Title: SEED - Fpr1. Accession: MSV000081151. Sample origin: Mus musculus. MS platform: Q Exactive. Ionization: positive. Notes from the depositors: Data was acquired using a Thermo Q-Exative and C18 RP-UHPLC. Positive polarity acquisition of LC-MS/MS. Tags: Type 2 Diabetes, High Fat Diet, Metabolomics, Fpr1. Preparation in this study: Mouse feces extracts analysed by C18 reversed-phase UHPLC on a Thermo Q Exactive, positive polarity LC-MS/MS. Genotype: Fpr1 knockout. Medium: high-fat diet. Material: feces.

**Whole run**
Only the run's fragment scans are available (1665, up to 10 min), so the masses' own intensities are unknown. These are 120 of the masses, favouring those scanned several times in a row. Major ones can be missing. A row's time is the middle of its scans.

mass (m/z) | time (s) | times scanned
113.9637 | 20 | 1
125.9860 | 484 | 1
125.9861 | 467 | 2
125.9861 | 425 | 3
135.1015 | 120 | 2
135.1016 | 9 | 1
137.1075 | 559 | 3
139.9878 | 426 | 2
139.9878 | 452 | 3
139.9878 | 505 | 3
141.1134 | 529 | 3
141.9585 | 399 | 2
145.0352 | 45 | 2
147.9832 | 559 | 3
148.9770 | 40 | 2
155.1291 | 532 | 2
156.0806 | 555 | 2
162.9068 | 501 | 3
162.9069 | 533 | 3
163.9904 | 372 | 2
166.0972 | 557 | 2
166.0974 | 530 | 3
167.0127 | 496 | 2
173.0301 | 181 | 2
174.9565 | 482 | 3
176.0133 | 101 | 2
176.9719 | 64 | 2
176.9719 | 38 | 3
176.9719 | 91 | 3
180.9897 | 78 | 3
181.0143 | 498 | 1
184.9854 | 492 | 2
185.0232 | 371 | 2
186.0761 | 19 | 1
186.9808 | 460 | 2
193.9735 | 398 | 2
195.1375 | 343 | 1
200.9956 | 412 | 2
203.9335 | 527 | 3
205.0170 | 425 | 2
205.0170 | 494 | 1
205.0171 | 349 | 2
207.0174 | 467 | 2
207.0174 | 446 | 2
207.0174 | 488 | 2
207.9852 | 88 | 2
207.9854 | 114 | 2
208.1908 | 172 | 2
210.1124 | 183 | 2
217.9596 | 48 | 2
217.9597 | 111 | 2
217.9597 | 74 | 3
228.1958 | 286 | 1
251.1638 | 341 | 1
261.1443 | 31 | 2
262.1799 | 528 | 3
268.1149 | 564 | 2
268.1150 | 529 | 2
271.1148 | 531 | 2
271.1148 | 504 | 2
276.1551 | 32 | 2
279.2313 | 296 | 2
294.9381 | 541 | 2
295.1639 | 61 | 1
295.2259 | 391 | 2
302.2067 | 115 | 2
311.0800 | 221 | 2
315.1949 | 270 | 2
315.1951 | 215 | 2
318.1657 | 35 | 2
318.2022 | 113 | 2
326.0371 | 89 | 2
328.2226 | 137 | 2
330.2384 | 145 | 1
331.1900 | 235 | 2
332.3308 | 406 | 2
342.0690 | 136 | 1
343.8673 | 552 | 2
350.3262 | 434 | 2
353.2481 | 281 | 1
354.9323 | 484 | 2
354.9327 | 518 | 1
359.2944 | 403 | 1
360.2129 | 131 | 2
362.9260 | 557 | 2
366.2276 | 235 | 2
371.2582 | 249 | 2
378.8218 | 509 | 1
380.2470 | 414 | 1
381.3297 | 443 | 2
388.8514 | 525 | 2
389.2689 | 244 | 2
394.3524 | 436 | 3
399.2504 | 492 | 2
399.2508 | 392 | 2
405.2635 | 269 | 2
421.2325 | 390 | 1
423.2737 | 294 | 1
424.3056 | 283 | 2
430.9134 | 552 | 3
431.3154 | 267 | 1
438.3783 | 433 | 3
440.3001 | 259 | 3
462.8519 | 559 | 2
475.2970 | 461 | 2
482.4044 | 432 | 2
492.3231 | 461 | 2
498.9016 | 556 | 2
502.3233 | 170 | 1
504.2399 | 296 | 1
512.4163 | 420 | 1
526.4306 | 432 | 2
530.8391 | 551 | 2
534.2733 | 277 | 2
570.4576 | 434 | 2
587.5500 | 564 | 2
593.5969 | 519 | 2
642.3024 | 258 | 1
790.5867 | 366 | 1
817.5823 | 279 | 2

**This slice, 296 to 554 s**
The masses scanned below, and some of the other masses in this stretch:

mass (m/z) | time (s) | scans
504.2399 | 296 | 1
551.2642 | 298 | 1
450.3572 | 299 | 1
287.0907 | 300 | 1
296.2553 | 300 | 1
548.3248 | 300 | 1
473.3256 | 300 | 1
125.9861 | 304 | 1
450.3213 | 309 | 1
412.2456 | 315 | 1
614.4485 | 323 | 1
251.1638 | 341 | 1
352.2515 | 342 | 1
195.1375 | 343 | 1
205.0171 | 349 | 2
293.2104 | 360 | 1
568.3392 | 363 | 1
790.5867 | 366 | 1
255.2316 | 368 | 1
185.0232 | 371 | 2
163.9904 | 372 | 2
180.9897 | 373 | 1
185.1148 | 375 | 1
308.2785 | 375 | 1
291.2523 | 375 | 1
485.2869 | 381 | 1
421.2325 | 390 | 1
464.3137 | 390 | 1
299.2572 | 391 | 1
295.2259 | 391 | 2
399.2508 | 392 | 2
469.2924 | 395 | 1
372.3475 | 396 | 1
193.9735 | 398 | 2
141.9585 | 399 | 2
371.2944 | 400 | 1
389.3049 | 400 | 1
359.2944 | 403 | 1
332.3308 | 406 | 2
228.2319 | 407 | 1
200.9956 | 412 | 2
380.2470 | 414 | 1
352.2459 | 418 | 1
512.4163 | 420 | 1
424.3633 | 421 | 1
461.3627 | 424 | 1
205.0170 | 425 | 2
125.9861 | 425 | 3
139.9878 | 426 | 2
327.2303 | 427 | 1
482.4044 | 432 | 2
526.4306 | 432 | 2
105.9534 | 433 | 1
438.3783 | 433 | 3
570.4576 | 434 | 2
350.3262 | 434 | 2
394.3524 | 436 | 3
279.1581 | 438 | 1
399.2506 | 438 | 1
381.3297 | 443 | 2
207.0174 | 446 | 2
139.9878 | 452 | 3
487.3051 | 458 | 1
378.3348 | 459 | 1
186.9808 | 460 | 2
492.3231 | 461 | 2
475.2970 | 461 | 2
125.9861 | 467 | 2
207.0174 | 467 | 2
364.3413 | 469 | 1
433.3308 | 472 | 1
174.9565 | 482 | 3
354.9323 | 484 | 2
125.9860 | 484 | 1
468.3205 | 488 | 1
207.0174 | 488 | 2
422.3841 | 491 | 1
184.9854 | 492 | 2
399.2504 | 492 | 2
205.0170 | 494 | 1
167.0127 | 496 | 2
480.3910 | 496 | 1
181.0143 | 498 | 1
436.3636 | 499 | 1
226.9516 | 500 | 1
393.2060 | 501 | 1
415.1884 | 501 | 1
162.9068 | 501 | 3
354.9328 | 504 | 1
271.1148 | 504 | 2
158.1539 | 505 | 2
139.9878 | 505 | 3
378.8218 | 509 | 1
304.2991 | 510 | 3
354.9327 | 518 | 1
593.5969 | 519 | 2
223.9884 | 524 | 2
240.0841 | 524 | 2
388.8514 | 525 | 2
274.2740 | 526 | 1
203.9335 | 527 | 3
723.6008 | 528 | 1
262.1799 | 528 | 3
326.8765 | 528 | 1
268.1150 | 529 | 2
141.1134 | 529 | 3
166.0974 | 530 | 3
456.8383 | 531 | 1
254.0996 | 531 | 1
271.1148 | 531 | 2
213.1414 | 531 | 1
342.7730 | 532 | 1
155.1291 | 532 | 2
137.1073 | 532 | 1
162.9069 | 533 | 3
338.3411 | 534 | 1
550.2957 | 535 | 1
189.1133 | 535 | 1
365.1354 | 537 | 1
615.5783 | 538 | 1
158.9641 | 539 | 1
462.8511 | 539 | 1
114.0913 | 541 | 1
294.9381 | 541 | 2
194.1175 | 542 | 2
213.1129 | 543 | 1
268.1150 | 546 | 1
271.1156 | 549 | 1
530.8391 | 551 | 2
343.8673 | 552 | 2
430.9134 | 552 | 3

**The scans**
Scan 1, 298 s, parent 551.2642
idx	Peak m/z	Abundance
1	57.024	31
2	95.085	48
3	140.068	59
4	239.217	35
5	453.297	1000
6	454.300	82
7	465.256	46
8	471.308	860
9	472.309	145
C27H44NaO8S+; most likely C27H44O8S as [M+Na]+. No structure assigned. Confidence 0.91. Class: Steroids and steroid derivatives.
Assigned peaks:
- 95.085 C7H11+
- 453.297 C27H42NaO4+ (H2O4S lost)
- 471.308 C27H44NaO5+ (SO3 lost)

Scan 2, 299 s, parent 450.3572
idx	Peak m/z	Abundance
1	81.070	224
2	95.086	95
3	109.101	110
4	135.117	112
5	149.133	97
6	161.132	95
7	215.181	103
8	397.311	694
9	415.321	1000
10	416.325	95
C27H48NO4+; most likely C27H44O4 as [M+NH4]+. No structure assigned. Confidence 0.95.
Assigned peaks:
- 81.070 C6H9+
- 95.086 C7H11+
- 109.101 C8H13+
- 135.117 C10H15+
- 149.133 C11H17+
- 161.132 C12H17+
- 397.311 C27H41O2+ (2 H2O + NH3 lost)
- 415.321 C27H43O3+ (H2O + NH3 lost)

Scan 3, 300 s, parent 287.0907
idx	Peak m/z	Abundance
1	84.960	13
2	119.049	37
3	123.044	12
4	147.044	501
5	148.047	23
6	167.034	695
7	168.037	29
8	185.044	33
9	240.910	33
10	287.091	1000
C16H14O5, seen as [M+H]+. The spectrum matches Sakuranetin, COc1cc(O)c2c(c1)OC(c1ccc(O)cc1)CC2=O (MSI level 2).
Assigned peaks:
- 119.049 C8H7O+
- 123.044 C7H7O2+
- 147.044 C9H7O2+
- 167.034 C8H7O4+
- 287.091 precursor

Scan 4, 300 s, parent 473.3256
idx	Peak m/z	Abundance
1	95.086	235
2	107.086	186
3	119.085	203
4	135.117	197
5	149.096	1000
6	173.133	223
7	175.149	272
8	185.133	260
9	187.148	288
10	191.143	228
C29H45O5+; most likely C29H44O5 as [M+H]+. No structure assigned. Confidence 0.91.
Assigned peaks:
- 95.086 C7H11+
- 107.086 C8H11+
- 119.085 C9H11+
- 135.117 C10H15+
- 149.096 C10H13O+
- 173.133 C13H17+
- 175.149 C13H19+
- 185.133 C14H17+
- 187.148 C14H19+
- 191.143 C13H19O+

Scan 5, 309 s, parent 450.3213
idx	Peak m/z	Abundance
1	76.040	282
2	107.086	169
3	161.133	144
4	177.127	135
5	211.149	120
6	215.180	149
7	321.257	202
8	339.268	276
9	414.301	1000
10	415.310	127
Glycoursodeoxycholic acid, C26H43NO5, [M+H]+, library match (level 2). SMILES C1C(O)C2C(CCC3(C)C(C(C)CCC(=O)NCC(=O)O)CCC23)C2(C)CCC(O)CC12 Ambiguous: glycodeoxycholic acid (CC(CCC(=O)NCC(=O)O)C1CCC2C3CCC4CC(O)CCC4(C)C3CC(O)C12C) fits too.
Assigned peaks:
- 76.040 C2H6NO2+
- 107.086 C8H11+
- 161.133 C12H17+
- 177.127 C12H17O+
- 211.149 C16H19+
- 215.180 C16H23+
- 321.257 C24H33+
- 339.268 C24H35O+
- 414.301 C26H40NO3+ (2 H2O lost)

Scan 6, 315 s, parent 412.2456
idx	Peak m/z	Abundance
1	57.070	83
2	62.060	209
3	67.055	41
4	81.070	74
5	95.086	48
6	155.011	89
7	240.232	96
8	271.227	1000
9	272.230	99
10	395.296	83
Fragments are those of a lysophosphatidylethanolamine. Mass fits LPE 13:0, C18H38NO7P, as [M+H]+.
Assigned peaks:
- 57.070 C4H9+
- 62.060 C2H8NO+
- 67.055 C5H7+
- 81.070 C6H9+
- 95.086 C7H11+
- 155.011 C3H8O5P+
- 240.232 C15H30NO+
- 271.227 C16H31O3+

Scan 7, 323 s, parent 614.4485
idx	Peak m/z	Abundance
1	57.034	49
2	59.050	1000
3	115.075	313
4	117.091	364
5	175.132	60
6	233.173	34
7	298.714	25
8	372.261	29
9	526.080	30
C30H64NO11+; most likely C30H60O11 as [M+NH4]+. No structure assigned. Confidence 0.96.
Assigned peaks:
- 57.034 C3H5O+
- 59.050 C3H7O+
- 115.075 C6H11O2+
- 117.091 C6H13O2+
- 175.132 C9H19O3+
Ranked candidates for C30H60O11 [M+NH4]+:
- CC(O)COC(C)COC(C)COC(C)COC(C)COC(C)COC(C)COC(C)COC(C)COCC1CO1 (in silico) 0.16
- CC(CO)OCC(C)OCC(C)OCC(C)OCC(C)OCC(C)OCC(C)OCC(C)OCC(C)OCC1CO1 (in silico) 0.06
- none of these 0.78

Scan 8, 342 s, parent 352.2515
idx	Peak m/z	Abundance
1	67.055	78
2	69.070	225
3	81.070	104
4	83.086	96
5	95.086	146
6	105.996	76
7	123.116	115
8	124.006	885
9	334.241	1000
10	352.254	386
C17H38NO4S+; most likely C17H37NO4S as [M+H]+. No structure assigned. Confidence 0.96. Class: Organic sulfonic acids and derivatives.
Assigned peaks:
- 67.055 C5H7+
- 69.070 C5H9+
- 81.070 C6H9+
- 83.086 C6H11+
- 95.086 C7H11+
- 105.996 C2H4NO2S+
- 123.116 C9H15+
- 124.006 C2H6NO3S+
- 334.241 C17H36NO3S+ (H2O lost)
- 352.254 precursor

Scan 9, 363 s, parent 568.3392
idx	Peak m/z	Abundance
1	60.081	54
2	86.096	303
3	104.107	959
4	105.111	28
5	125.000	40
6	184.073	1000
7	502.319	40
Fragments are those of a lysophosphatidylcholine. Mass fits LPC 22:6, C30H50NO7P, as [M+H]+.
Assigned peaks:
- 60.081 C3H10N+
- 86.096 C5H12N+
- 104.107 C5H14NO+
- 125.000 C2H6O4P+
- 184.073 C5H15NO4P+

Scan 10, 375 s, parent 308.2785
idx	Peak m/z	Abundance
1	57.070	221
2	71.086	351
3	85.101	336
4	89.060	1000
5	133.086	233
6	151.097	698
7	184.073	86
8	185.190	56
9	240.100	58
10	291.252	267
C16H38NO4+; most likely C16H34O4 as [M+NH4]+. No structure assigned. Confidence 0.96. Class: Organooxygen compounds.
Assigned peaks:
- 57.070 C4H9+
- 71.086 C5H11+
- 85.101 C6H13+
- 151.097 C6H15O4+
- 291.252 C16H35O4+ (NH3 lost)
Ranked candidates for C16H34O4 [M+NH4]+:
- 2-[2-(2-decoxyethoxy)ethoxy]ethanol, CCCCCCCCCCOCCOCCOCCO 0.49
- 2-[2-[2-(8-methylnonoxy)ethoxy]ethoxy]ethanol, CC(C)CCCCCCCOCCOCCOCCO 0.14
- 2-[2-[2-(3-methylnonoxy)ethoxy]ethoxy]ethanol, CCCCCCC(C)CCOCCOCCOCCO 0.06
- 2-[2-[2-(7-methylnonoxy)ethoxy]ethoxy]ethanol, CCC(C)CCCCCCOCCOCCOCCO 0.04
- none of these 0.27

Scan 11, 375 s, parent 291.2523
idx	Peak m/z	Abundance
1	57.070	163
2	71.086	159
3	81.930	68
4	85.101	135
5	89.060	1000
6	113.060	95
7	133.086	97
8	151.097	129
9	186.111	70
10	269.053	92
Appears at about the same time as scan 10, and together they fit one molecule, C16H34O4, as [M+NH4]+ there and [M+H]+ here. Likely 2-[2-(2-decoxyethoxy)ethoxy]ethanol, CCCCCCCCCCOCCOCCOCCO or a close isomer (C16H34O4, [M+H]+). Confidence 0.71. Class: Organooxygen compounds.
Assigned peaks:
- 57.070 C4H9+
- 71.086 C5H11+
- 85.101 C6H13+
- 113.060 C6H9O2+
- 151.097 C6H15O4+

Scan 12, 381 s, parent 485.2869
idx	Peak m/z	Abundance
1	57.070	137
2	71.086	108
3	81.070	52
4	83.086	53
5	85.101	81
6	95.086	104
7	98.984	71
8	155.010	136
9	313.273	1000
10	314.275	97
Level 3: C22H45O9P | [M+H]+ | LPG 16:0 or isomer. The spectrum gives chain length, not branching or attachment site. Belongs to lysophosphatidylglycerol.
Assigned peaks:
- 155.010 C3H8O5P+
- 313.273 C19H37O3+

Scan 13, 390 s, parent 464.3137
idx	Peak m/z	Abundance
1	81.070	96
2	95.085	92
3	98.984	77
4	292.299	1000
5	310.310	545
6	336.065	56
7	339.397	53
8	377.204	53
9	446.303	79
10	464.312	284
Lipid LPE O-18:2 (C23H46NO6P, [M+H]+); chains and positions are not fixed. Confidence 0.91.
Assigned peaks:
- 81.070 C6H9+
- 95.085 C7H11+
- 98.984 H4O4P+
- 292.299 C20H38N+
- 310.310 C20H40NO+
- 446.303 C23H45NO5P+ (H2O lost)
- 464.312 precursor

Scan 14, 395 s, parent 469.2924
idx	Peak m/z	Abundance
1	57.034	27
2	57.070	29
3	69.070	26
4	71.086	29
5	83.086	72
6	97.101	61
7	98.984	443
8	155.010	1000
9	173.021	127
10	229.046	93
Lipid LPG O-16:1 (C22H45O8P, [M+H]+); chains and positions are not fixed. Confidence 0.93.
Assigned peaks:
- 83.086 C6H11+
- 97.101 C7H13+
- 98.984 H4O4P+
- 155.010 C3H8O5P+
- 173.021 C3H10O6P+

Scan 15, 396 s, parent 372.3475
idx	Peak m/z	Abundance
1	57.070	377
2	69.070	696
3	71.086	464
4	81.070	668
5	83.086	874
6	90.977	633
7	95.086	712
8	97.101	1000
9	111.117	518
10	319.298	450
Ion formula C22H46NO3+; adduct and structure open. Confidence 0.99.
Assigned peaks:
- 57.070 C4H9+
- 69.070 C5H9+
- 71.086 C5H11+
- 81.070 C6H9+
- 83.086 C6H11+
- 95.086 C7H11+
- 97.101 C7H13+
- 111.117 C8H15+
- 319.298 C22H39O+ (2 H2O + NH3 lost)

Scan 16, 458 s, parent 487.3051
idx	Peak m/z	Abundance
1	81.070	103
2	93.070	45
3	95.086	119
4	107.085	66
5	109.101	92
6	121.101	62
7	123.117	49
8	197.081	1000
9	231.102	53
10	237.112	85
Ion formula C29H43O6+; adduct and structure open. Confidence 1.00.
Assigned peaks:
- 81.070 C6H9+
- 93.070 C7H9+
- 95.086 C7H11+
- 107.085 C8H11+
- 109.101 C8H13+
- 121.101 C9H13+
- 123.117 C9H15+
- 197.081 C10H13O4+
- 231.102 C14H15O3+
- 237.112 C13H17O4+

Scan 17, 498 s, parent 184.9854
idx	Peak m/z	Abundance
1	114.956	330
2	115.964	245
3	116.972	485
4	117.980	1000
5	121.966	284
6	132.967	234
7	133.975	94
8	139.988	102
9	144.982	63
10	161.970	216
Reads as inorganic or metal-containing ion. Confidence 0.80.

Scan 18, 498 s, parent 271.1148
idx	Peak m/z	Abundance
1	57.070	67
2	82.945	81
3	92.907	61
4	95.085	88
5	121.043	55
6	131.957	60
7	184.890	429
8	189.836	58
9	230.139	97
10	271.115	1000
Low-mass fragments fit 95.085 C7H11+, 57.070 C4H9+.

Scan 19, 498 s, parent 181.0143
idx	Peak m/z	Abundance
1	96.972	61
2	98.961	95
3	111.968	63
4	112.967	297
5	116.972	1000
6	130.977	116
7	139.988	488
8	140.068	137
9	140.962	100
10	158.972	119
Reads as inorganic or metal-containing ion. Confidence 0.80.

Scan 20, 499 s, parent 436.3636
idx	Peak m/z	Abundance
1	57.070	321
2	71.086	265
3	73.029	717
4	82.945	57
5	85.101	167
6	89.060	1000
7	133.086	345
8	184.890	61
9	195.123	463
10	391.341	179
C23H50NO6+; most likely C23H46O6 as [M+NH4]+. No structure assigned. Confidence 0.90. Class: Carboxylic acids and derivatives.
Assigned peaks:
- 57.070 C4H9+
- 71.086 C5H11+
- 73.029 C3H5O2+
- 85.101 C6H13+
- 195.123 C8H19O5+
- 391.341 C22H47O5+ (CH3NO lost)
Ranked candidates for C23H46O6 [M+NH4]+:
- CCCCCCCCCCCCCCOCCOCCOCCOCCOC=O (in silico) 0.21
- none of these 0.79

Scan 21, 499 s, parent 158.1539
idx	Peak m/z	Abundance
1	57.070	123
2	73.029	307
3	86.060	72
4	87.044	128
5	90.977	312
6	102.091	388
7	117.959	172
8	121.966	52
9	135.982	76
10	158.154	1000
Best ion formula, uncertain: C9H20NO+.

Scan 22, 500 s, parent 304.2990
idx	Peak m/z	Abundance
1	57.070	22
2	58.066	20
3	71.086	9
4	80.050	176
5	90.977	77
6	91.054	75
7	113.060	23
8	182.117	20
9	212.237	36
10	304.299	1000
[M]+ of C21H38N; a weak lead is Benzododecinium, CCCCCCCCCCCC[N+](C)(C)Cc1ccccc1 or something close to it. Confidence 0.52.
Assigned peaks:
- 57.070 C4H9+
- 58.066 C3H8N+
- 71.086 C5H11+
- 80.050 C5H6N+
- 91.054 C7H7+
- 212.237 C14H30N+ (C7H8 lost)
- 304.299 precursor

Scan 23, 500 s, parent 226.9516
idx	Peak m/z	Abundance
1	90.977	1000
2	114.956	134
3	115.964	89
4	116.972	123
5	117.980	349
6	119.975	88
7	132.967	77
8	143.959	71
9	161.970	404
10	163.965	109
Reads as salt cluster ion. Confidence 0.80.

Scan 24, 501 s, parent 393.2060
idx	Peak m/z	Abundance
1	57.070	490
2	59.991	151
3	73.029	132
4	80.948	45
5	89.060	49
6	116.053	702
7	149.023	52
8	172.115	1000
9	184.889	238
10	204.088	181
C18H37N2OS3+; most likely C18H36N2OS3 as [M+H]+. No structure assigned. Confidence 0.87.
Assigned peaks:
- 57.070 C4H9+
- 59.991 CH2NS+
- 116.053 C5H10NS+
- 172.115 C9H18NS+
- 204.088 C9H18NS2+
Ranked candidates for C18H36N2OS3 [M+H]+:
- CCCCN(CCCC)C(=O)SSC(=S)N(CCCC)CCCC (in silico) 0.16
- CCCCN(CCCC)C(=S)S(=O)C(=S)N(CCCC)CCCC (in silico) 0.03
- none of these 0.81

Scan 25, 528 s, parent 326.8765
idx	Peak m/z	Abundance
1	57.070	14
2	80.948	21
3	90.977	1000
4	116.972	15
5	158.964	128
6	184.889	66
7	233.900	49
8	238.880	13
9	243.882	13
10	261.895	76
Likely salt cluster ion: C2H6O6Cl2Na4K+. Confidence 0.97.

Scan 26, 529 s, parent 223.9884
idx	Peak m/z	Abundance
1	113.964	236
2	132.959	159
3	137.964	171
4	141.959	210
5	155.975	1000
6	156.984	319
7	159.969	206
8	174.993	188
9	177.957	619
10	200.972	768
Reads as inorganic or metal-containing ion. Confidence 0.80.

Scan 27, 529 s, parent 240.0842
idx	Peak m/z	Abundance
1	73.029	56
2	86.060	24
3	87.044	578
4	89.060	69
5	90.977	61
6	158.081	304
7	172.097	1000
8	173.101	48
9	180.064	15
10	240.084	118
Best ion formula, uncertain: C9H15NNaO5+. This ion alone may not settle the call. Confidence 0.79.
Assigned peaks:
- 73.029 C3H5O2+
- 87.044 C4H7O2+
- 89.060 C4H9O2+
- 158.081 C7H12NO3+ (C2H3NaO2 lost)
- 172.097 C8H14NO3+ (CHNaO2 lost)
- 240.084 precursor

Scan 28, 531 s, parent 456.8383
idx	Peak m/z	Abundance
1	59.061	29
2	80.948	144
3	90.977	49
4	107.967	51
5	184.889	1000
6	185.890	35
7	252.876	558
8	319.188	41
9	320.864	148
Reads as inorganic or metal-containing ion. Confidence 0.80.

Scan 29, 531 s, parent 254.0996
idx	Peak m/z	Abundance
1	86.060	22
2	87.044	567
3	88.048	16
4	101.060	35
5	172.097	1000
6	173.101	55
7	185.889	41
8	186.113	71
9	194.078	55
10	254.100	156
Tentatively 2-[acetyl(2-acetyloxyethyl)amino]ethyl acetate, CC(=O)OCCN(CCOC(C)=O)C(C)=O (C10H17NO5, [M+Na]+). Confidence 0.65.
Assigned peaks:
- 87.044 C4H7O2+
- 172.097 C8H14NO3+ (C2H3NaO2 lost)
- 186.113 C9H16NO3+ (CHNaO2 lost)
- 194.078 C8H13NNaO3+ (C2H4O2 lost)
- 254.100 precursor
Ranked candidates for C10H17NO5 [M+Na]+:
- 2-[acetyl(2-acetyloxyethyl)amino]ethyl acetate, CC(=O)OCCN(CCOC(C)=O)C(C)=O 0.65
- none of these 0.35

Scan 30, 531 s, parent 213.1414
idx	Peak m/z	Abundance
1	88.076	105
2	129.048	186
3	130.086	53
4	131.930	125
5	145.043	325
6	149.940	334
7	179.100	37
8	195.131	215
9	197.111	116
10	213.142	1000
Mass differences fit H2O to 195.131.

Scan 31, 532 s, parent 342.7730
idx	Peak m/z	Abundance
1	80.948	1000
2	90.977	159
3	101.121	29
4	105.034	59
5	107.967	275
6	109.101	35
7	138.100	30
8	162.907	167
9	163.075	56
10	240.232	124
Reads as inorganic or metal-containing ion. Confidence 0.80.

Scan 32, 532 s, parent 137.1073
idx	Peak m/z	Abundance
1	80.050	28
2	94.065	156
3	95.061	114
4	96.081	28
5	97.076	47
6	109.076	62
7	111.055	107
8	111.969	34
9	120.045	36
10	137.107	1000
C8H13N2+; most likely C8H12N2 as [M+H]+. No structure assigned. Confidence 0.86.
Assigned peaks:
- 80.050 C5H6N+ (C3H7N lost)
- 94.065 C6H8N+ (C2H5N lost)
- 95.061 C5H7N2+ (C3H6 lost)
- 96.081 C6H10N+ (C2H3N lost)
- 97.076 C5H9N2+ (C3H4 lost)
- 109.076 C6H9N2+ (C2H4 lost)
- 137.107 precursor

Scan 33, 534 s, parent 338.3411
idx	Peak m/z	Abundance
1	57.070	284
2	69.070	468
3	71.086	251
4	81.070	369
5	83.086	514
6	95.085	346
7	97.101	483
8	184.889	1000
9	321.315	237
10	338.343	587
Tentatively the lipid FA 22:1 amide (C22H43NO, [M+H]+). Confidence 0.56.
Assigned peaks:
- 57.070 C4H9+
- 69.070 C5H9+
- 71.086 C5H11+
- 81.070 C6H9+
- 83.086 C6H11+
- 95.085 C7H11+
- 97.101 C7H13+
- 321.315 C22H41O+ (NH3 lost)
- 338.343 precursor

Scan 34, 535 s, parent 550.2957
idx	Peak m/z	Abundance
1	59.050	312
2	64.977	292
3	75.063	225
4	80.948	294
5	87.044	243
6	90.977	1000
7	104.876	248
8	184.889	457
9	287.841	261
Low-mass fragments fit 87.044 C4H7O2+, 59.050 C3H7O+.

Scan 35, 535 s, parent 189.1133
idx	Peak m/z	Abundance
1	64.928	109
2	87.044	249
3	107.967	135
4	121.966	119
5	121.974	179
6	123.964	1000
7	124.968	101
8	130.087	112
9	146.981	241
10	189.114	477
Best ion formula, uncertain: C10H13N4+. This ion alone may not settle the call. Much of the strong signal is not assigned to this ion.

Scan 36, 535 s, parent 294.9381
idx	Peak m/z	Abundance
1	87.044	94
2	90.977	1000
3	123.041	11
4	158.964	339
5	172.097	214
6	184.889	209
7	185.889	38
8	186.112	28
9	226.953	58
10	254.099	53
Reads as salt cluster ion. Confidence 0.80.

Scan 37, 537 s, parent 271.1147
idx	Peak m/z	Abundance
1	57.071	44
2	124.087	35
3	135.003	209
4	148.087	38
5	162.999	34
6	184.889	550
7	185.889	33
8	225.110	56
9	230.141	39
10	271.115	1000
Mass differences fit CH2O2 to 225.110. Low-mass fragments fit 57.071 C4H9+.

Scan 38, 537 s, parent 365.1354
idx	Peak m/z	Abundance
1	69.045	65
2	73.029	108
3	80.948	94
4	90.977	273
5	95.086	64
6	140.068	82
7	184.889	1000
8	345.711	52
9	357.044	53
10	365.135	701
Low-mass fragments fit 95.086 C7H11+, 73.029 C3H5O2+, 69.045 C3H5N2+.

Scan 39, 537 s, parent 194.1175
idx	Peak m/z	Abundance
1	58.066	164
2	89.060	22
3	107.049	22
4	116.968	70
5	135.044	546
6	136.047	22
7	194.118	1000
Tentatively (4-carboxyphenyl)methyl-trimethylazanium, C[N+](C)(C)Cc1ccc(C(=O)O)cc1 (C11H16NO2, [M]+). Confidence 0.57.
Assigned peaks:
- 58.066 C3H8N+
- 107.049 C7H7O+ (C4H9NO lost)
- 135.044 C8H7O2+ (C3H9N lost)
- 194.118 precursor
Ranked candidates for C11H16NO2 [M]+:
- (4-carboxyphenyl)methyl-trimethylazanium, C[N+](C)(C)Cc1ccc(C(=O)O)cc1 0.57
- (3-carboxyphenyl)methyl-trimethylazanium, C[N+](C)(C)Cc1cccc(C(=O)O)c1 0.06
- none of these 0.37

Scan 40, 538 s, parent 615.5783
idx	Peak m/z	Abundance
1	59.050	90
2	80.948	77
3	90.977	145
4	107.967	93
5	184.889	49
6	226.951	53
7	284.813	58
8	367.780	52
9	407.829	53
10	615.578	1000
Reads as inorganic or metal-containing ion. Confidence 0.65.

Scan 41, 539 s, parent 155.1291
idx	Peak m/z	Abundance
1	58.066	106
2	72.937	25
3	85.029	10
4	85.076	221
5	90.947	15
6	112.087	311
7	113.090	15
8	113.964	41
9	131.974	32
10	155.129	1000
C7H15N4+; most likely C7H14N4 as [M+H]+. No structure assigned. Confidence 0.97.
Assigned peaks:
- 58.066 C3H8N+ (C4H7N3 lost)
- 85.076 C4H9N2+ (C3H6N2 lost)
- 112.087 C5H10N3+ (C2H5N lost)
- 155.129 precursor
Ranked candidates:
- 1,3,6,8-tetrazatricyclo[4.3.1.13,8]undecane, C1CN2CN3CN1CN(C2)C3 as [M+H]+ 0.39
- 2-methyl-1,3,5,7-tetrazatricyclo[3.3.1.13,7]decane, CC1N2CN3CN(C2)CN1C3 as [M+H]+ 0.08
- 1-methyl-3,5,7-triaza-1-azoniatricyclo[3.3.1.13,7]decane, C[N+]12CN3CN(CN(C3)C1)C2 as [M]+ 0.05
- none of these 0.48

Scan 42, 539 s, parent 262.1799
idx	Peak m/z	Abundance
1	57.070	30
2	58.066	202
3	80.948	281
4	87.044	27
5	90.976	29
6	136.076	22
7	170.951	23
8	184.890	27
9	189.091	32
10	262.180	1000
Best ion formula, uncertain: C16H24NO2+. This scan alone may not settle the call.

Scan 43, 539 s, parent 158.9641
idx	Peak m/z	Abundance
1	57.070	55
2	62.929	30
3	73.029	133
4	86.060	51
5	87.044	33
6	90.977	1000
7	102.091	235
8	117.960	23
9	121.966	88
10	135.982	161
Reads as salt cluster ion. This scan alone may not settle the call. Confidence 0.78.

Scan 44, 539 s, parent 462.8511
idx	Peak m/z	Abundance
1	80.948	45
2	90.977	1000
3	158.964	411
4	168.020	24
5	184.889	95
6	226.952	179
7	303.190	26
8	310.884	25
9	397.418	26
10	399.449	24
Likely salt cluster ion: C4H8O10Cl2Na6K+. Confidence 0.87.

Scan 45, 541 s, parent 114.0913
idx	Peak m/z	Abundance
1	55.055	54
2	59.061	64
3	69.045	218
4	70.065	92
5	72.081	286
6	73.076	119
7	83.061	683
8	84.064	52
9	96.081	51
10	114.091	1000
Ion formula C6H12NO+; adduct and structure open.

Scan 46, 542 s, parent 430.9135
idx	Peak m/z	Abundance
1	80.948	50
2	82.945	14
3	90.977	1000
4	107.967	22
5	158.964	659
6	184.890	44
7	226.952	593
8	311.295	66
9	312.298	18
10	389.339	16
Reads as salt cluster ion. Confidence 0.84.

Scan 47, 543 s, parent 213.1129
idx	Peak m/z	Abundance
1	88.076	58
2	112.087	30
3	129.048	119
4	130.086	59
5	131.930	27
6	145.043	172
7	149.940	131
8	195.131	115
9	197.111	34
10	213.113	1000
Best ion formula, uncertain: C12H13N4+. This scan alone may not settle the call.

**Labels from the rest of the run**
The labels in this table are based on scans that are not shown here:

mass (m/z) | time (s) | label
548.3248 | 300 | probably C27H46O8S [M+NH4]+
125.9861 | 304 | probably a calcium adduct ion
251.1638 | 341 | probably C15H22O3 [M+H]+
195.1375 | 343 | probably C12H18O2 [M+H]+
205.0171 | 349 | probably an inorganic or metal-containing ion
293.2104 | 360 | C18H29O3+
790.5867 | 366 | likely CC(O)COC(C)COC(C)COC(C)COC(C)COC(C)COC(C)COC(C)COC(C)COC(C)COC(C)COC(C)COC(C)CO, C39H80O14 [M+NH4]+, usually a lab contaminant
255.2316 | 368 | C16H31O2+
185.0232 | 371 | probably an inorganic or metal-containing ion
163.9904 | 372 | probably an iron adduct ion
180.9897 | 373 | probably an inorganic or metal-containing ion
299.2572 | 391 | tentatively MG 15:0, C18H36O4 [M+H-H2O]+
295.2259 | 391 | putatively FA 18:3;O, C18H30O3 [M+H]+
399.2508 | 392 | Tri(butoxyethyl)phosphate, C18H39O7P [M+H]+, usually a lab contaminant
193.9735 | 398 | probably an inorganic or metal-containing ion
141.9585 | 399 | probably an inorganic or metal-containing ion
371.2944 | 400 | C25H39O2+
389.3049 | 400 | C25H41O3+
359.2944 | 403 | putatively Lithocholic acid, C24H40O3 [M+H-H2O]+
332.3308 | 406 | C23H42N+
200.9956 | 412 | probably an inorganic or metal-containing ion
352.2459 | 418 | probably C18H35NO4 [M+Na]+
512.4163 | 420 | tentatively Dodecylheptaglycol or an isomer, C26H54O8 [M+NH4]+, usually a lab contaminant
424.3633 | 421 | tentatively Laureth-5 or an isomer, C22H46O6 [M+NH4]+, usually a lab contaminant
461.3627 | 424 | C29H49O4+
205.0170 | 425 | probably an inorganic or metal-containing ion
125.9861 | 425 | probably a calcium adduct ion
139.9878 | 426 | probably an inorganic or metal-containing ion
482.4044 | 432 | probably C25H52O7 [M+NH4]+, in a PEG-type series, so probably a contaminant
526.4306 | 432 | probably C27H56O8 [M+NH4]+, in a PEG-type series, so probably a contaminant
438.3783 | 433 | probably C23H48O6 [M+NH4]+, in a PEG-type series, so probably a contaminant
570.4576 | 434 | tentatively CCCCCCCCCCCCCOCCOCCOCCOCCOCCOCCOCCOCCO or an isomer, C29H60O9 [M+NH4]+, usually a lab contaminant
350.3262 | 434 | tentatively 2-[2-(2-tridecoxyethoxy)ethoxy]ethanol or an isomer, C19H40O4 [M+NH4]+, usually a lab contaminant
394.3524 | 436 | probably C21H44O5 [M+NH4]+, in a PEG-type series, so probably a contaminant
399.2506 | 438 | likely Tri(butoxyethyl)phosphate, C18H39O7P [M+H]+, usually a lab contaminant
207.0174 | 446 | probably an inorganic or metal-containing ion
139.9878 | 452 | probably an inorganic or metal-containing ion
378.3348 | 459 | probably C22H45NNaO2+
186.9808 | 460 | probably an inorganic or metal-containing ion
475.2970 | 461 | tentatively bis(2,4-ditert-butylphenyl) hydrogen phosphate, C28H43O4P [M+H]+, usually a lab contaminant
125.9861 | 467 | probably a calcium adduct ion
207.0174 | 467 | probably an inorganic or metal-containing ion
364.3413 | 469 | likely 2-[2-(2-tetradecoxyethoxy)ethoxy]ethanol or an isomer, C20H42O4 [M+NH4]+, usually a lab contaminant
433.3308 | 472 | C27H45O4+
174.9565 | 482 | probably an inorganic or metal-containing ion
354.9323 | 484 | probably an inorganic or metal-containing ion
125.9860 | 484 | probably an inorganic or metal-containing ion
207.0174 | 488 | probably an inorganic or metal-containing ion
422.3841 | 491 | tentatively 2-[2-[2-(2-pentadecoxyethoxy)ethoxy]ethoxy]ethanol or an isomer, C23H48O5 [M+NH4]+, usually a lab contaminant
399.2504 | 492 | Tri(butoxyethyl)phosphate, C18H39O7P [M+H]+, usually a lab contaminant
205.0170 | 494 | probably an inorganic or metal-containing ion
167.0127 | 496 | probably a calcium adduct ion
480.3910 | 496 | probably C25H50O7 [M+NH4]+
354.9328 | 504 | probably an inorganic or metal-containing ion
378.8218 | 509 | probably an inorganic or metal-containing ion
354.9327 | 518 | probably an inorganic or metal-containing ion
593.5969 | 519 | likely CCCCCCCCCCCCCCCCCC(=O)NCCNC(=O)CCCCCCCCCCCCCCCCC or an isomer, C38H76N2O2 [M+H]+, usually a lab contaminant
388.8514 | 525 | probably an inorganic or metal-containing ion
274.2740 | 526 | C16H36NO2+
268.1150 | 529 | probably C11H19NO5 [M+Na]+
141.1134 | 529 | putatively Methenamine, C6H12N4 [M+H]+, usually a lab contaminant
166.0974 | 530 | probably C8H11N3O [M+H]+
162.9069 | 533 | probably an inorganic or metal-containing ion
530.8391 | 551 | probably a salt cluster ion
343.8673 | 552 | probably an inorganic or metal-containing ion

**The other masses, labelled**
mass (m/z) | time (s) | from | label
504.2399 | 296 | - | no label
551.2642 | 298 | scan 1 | probably C27H44O8S [M+Na]+
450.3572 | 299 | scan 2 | probably C27H44O4 [M+NH4]+
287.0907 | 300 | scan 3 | putatively Sakuranetin, C16H14O5 [M+H]+
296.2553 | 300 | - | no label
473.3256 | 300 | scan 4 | probably C29H44O5 [M+H]+
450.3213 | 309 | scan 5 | putatively Glycoursodeoxycholic acid or an isomer, C26H43NO5 [M+H]+
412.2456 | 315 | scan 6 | LPE 13:0, C18H38NO7P [M+H]+
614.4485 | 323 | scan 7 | probably C30H60O11 [M+NH4]+
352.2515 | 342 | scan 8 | probably C17H37NO4S [M+H]+
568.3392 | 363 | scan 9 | LPC 22:6, C30H50NO7P [M+H]+
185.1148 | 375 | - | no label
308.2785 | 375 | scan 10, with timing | probably [M+NH4]+ of the molecule that gives 291.2523 (likely 2-[2-(2-decoxyethoxy)ethoxy]ethanol or an isomer), usually a lab contaminant
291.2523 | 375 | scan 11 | likely 2-[2-(2-decoxyethoxy)ethoxy]ethanol or an isomer, C16H34O4 [M+H]+, usually a lab contaminant
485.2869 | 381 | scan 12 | tentatively LPG 16:0 or an isomer, C22H45O9P [M+H]+
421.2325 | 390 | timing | probably [M+Na]+ of the molecule that gives 399.2508 (Tri(butoxyethyl)phosphate), usually a lab contaminant
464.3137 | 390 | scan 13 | LPE O-18:2, C23H46NO6P [M+H]+
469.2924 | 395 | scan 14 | LPG O-16:1, C22H45O8P [M+H]+
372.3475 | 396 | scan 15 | C22H46NO3+
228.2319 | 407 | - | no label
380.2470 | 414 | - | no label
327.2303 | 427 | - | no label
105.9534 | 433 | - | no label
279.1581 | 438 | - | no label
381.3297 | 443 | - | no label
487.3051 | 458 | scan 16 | C29H43O6+
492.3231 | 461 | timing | probably [M+NH4]+ of the molecule that gives 475.2970 (C28H43O4P), usually a lab contaminant
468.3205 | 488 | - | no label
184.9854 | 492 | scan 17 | probably an inorganic or metal-containing ion
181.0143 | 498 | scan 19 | probably an inorganic or metal-containing ion
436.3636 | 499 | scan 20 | probably C23H46O6 [M+NH4]+
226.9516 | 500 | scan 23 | probably a salt cluster ion
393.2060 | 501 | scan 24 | probably C18H36N2OS3 [M+H]+
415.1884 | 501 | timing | probably [M+Na]+ of the molecule that gives 393.2060 (C18H36N2OS3)
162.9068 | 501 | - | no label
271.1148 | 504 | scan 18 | no label
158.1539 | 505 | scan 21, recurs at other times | tentatively C9H20NO+ (perhaps background, or a peak's tail)
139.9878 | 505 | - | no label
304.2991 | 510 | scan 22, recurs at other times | tentatively Benzododecinium or an isomer, C21H38N [M]+, usually a lab contaminant (perhaps background, or a peak's tail)
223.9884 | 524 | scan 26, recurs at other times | probably an inorganic or metal-containing ion (perhaps background, or a peak's tail)
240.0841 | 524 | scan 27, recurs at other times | tentatively C9H15NNaO5+ (perhaps background, or a peak's tail)
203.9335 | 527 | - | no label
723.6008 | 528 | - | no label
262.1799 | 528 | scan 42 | tentatively C16H24NO2+
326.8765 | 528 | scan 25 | probably a salt cluster ion
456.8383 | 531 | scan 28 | probably an inorganic or metal-containing ion
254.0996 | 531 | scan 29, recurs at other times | tentatively 2-[acetyl(2-acetyloxyethyl)amino]ethyl acetate, C10H17NO5 [M+Na]+, usually a lab contaminant (perhaps background, or a peak's tail)
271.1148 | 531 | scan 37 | no label
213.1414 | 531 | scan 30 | no label
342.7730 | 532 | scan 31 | probably an inorganic or metal-containing ion
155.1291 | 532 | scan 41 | probably C7H14N4 [M+H]+
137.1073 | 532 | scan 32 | probably C8H12N2 [M+H]+
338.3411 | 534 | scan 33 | tentatively FA 22:1 amide, C22H43NO [M+H]+, usually a lab contaminant
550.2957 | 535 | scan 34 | no label
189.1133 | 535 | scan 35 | tentatively C10H13N4+ (the spectrum may be mixed)
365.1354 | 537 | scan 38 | no label
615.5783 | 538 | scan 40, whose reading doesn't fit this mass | no label
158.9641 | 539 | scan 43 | probably a salt cluster ion
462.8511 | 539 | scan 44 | probably a salt cluster ion
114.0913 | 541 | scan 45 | probably C6H12NO+
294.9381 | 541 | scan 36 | probably a salt cluster ion
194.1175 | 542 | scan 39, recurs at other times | tentatively (4-carboxyphenyl)methyl-trimethylazanium, C11H16NO2 [M]+, usually a lab contaminant (perhaps background, or a peak's tail)
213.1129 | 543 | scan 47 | tentatively C12H13N4+
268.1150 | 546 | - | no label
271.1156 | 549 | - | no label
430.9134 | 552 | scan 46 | probably a salt cluster ion

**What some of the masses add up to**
- At 375 s, 2 masses probably come from one molecule, likely 2-[2-(2-decoxyethoxy)ethoxy]ethanol or an isomer (C16H34O4), usually a lab contaminant: 291.2523 [M+H]+ and 308.2785 [M+NH4]+.
- At 392 s, 2 masses probably come from one molecule, Tri(butoxyethyl)phosphate (C18H39O7P), usually a lab contaminant: 399.2508 [M+H]+ and 421.2325 [M+Na]+.
- At 461 s, 2 masses probably come from one molecule, tentatively bis(2,4-ditert-butylphenyl) hydrogen phosphate (C28H43O4P), usually a lab contaminant: 475.2970 [M+H]+ and 492.3231 [M+NH4]+.
- At 501 s, 2 masses probably come from one molecule, C18H36N2OS3: 393.2060 [M+H]+ and 415.1884 [M+Na]+.